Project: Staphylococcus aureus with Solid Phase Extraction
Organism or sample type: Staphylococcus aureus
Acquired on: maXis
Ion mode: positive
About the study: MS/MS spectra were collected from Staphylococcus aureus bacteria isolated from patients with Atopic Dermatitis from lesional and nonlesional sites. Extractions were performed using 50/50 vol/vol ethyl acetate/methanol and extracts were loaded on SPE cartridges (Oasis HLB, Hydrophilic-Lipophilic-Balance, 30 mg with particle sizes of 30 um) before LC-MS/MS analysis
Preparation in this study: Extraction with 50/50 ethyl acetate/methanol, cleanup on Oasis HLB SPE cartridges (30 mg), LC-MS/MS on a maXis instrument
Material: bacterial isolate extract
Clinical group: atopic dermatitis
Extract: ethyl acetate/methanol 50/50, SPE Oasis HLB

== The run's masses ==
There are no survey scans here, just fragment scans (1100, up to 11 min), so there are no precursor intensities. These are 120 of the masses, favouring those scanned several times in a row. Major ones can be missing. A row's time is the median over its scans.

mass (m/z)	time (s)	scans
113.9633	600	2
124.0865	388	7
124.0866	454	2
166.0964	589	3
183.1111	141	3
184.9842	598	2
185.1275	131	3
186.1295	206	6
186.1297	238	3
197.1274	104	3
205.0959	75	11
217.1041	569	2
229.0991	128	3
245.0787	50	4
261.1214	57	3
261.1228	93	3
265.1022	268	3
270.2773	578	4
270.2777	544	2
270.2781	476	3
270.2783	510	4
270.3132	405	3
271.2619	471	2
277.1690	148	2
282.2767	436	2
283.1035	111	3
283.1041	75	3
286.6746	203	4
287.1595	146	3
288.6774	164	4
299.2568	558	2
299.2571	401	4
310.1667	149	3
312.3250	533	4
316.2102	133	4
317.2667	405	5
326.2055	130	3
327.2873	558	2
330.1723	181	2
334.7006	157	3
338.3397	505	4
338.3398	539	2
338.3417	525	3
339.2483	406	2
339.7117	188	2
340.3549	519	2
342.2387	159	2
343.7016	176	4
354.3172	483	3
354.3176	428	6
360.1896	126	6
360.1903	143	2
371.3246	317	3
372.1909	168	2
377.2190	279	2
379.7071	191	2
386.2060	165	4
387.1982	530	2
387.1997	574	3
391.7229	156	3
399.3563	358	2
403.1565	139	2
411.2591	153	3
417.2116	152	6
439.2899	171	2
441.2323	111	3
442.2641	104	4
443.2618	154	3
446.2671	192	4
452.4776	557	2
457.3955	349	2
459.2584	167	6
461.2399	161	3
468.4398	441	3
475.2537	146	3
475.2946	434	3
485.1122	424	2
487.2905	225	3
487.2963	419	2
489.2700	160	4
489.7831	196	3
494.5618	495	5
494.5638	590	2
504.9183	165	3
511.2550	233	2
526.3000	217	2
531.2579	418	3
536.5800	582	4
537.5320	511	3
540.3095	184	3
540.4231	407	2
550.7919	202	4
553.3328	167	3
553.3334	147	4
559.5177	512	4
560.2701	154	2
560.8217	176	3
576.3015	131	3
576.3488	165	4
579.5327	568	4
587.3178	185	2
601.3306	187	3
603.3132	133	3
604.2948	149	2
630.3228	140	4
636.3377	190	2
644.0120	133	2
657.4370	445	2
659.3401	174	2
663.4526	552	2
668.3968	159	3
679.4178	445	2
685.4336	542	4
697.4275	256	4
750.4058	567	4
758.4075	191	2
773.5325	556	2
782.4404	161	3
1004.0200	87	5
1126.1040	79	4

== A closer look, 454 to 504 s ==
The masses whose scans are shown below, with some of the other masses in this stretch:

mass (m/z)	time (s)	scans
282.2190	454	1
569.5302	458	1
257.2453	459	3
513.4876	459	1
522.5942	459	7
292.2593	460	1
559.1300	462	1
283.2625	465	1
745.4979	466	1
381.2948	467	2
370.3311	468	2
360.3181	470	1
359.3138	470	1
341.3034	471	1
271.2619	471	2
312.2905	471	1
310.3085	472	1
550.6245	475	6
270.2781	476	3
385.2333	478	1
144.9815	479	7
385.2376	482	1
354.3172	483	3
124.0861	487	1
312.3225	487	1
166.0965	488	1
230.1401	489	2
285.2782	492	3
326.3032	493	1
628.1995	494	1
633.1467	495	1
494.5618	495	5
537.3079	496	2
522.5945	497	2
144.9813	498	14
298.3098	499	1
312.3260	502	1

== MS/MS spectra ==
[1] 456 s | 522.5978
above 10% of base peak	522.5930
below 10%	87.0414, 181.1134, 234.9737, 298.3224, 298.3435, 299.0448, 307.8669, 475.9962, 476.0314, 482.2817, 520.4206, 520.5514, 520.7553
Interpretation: Best ion formula, uncertain: C36H76N+. This scan alone may not settle the call.

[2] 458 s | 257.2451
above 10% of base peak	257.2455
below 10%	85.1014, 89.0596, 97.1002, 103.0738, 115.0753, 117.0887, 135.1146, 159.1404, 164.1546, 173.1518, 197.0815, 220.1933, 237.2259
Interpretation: Likely formula C16H32O2 ([M+H]+, ion C16H33O2+).

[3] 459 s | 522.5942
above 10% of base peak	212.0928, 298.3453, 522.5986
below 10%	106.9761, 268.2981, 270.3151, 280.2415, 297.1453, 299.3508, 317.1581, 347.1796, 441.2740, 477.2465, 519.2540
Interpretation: Best ion formula, uncertain: C36H76N+. This scan alone may not settle the call.

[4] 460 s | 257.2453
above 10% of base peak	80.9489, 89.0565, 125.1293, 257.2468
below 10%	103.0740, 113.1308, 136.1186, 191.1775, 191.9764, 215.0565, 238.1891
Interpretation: Composition C16H33O2+; not identified further. This scan alone may not settle the call.

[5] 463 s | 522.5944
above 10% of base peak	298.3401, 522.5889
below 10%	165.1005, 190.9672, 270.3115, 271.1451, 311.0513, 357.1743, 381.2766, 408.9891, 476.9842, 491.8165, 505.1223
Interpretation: Best ion formula, uncertain: C36H76N+.

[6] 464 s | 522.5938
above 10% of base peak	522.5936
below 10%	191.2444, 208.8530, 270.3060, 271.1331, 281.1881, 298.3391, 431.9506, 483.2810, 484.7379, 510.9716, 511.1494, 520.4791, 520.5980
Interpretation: Best ion formula, uncertain: C36H76N+. This scan alone may not settle the call.

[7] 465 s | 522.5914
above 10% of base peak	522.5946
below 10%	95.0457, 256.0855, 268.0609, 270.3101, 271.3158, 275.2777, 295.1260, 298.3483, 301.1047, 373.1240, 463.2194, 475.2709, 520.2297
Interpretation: Best ion formula, uncertain: C36H76N+. This scan alone may not settle the call.

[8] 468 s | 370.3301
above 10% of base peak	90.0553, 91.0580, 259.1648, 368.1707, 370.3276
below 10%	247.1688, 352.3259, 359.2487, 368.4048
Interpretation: Best ion formula, uncertain: C22H44NO3+. Estimated probability 0.78.
Peak assignments:
90.0553 C3H8NO2+
370.3276 precursor

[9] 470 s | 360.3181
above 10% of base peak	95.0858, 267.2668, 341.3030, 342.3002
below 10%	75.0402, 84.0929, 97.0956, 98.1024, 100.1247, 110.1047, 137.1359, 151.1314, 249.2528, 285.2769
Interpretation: Tentatively the lipid MG 18:0 (C21H42O4, [M+H]+). What was isolated is the M+1 isotope of that ion. Estimated probability 0.60.

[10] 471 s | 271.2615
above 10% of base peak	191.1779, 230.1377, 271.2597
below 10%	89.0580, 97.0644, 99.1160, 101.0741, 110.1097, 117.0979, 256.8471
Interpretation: Low-mass fragments fit 99.1160 C7H15+, 89.0580 C4H9O2+. Formula: undetermined. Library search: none.

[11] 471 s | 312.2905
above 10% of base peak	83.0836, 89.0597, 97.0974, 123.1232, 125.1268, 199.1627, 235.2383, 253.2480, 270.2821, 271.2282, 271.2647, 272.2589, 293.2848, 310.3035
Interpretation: Best ion formula, uncertain: C19H38NO2+. Some main peaks are unassigned, so the spectrum may be mixed.

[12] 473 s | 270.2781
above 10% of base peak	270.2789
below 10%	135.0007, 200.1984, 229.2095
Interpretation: Best ion formula, uncertain: C17H36NO+.

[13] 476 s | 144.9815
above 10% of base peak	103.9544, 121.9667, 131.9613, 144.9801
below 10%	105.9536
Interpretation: Likely inorganic or metal-containing ion. Estimated probability 0.80.

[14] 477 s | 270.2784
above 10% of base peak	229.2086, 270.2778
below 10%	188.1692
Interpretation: Best ion formula, uncertain: C17H36NO+. This scan alone may not settle the call.

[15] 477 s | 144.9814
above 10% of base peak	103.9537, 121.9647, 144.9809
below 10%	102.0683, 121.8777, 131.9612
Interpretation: Likely inorganic or metal-containing ion. Estimated probability 0.80.

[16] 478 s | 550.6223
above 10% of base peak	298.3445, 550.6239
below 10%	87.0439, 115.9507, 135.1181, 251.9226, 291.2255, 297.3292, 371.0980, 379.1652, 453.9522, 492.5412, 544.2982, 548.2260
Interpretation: Low-mass fragments fit 135.1181 C10H15+, 87.0439 C4H7O2+. Formula: undetermined. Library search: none.

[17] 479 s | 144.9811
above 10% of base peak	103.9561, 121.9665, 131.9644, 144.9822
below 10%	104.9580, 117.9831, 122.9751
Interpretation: Likely inorganic or metal-containing ion. Estimated probability 0.80.

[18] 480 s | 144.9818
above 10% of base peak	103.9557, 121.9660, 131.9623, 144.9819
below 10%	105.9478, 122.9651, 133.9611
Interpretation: Likely inorganic or metal-containing ion. Estimated probability 0.80.

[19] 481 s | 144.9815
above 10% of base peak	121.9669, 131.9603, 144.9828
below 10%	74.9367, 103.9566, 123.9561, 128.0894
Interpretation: Likely inorganic or metal-containing ion. Estimated probability 0.80.

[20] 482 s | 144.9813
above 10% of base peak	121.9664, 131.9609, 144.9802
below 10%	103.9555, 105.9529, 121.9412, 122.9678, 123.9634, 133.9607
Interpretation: Likely inorganic or metal-containing ion. Estimated probability 0.80.

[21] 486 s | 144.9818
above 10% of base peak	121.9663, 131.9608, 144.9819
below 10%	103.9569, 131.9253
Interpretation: Likely inorganic or metal-containing ion. Estimated probability 0.80.

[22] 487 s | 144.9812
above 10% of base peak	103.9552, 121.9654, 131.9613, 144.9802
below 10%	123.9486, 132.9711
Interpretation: Likely inorganic or metal-containing ion. Estimated probability 0.80.

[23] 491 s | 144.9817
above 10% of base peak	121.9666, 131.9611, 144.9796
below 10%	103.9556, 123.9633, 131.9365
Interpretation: Likely inorganic or metal-containing ion. Estimated probability 0.80.

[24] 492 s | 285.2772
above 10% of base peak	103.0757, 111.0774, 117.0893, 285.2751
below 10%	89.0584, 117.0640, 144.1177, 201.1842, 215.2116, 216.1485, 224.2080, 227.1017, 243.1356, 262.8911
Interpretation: Likely formula C18H36O2 ([M+H]+, ion C18H37O2+).

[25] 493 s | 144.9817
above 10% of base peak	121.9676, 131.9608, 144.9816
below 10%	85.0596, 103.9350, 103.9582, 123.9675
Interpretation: Likely inorganic or metal-containing ion. Estimated probability 0.80.

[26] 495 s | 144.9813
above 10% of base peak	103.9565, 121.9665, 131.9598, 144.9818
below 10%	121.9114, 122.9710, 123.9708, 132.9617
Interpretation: Likely inorganic or metal-containing ion. Estimated probability 0.80.

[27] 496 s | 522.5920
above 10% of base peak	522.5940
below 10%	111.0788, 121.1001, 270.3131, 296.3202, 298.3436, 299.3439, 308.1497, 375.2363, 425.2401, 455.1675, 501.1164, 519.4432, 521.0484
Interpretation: Best ion formula, uncertain: C36H76N+. This spectrum alone may not be enough to confirm it.

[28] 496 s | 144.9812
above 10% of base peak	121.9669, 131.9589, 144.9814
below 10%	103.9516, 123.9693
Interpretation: Likely inorganic or metal-containing ion. Estimated probability 0.80.

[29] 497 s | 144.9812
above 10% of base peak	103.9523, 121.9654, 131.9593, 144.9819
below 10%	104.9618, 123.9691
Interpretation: Likely inorganic or metal-containing ion. Estimated probability 0.80.

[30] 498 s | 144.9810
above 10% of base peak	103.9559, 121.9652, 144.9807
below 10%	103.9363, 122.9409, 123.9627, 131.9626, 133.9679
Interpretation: Likely inorganic or metal-containing ion. Estimated probability 0.80.

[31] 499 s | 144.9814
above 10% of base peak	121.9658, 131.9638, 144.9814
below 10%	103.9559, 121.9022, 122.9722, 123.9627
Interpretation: Likely inorganic or metal-containing ion. Estimated probability 0.80.

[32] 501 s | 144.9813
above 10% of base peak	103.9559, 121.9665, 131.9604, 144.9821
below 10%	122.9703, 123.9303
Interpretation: Likely inorganic or metal-containing ion. Estimated probability 0.80.

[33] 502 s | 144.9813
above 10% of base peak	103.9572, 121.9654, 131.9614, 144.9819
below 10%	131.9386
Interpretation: Likely inorganic or metal-containing ion. Estimated probability 0.80.

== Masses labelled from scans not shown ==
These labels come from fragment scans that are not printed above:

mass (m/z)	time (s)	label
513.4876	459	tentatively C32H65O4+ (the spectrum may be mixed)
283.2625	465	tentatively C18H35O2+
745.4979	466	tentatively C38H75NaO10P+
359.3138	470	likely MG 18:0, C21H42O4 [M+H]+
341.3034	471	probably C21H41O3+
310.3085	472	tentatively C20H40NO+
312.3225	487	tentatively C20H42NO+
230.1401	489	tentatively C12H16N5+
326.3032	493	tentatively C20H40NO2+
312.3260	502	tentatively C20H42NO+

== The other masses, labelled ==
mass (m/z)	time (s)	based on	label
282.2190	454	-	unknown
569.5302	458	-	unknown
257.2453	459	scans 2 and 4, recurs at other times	probably C16H32O2 [M+H]+ (perhaps background, or a peak's tail)
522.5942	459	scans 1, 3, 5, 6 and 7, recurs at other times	tentatively C36H76N+ (perhaps background, or a peak's tail)
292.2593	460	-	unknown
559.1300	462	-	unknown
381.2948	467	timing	probably [M+Na]+ of the molecule that gives 359.3138 (likely MG 18:0)
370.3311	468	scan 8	tentatively C22H44NO3+
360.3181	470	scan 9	perhaps an isotope peak of C21H43O4+
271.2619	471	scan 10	unknown
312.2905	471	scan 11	tentatively C19H38NO2+ (the spectrum may be mixed)
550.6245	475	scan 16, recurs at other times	unknown (perhaps background, or a peak's tail)
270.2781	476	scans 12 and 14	tentatively C17H36NO+
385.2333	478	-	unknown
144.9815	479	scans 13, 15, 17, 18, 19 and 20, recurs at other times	probably an inorganic or metal-containing ion (perhaps background, or a peak's tail)
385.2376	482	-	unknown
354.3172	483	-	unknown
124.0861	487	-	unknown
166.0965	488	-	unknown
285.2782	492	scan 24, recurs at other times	probably C18H36O2 [M+H]+ (perhaps background, or a peak's tail)
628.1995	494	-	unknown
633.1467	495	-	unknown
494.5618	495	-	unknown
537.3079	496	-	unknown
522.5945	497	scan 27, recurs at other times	tentatively C36H76N+ (perhaps background, or a peak's tail)
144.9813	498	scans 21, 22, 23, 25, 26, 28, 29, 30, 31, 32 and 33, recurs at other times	probably an inorganic or metal-containing ion (perhaps background, or a peak's tail)
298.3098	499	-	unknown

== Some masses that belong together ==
- At 470 s, 2 masses probably come from one molecule, likely MG 18:0 (C21H42O4): 359.3138 [M+H]+ and 381.2948 [M+Na]+.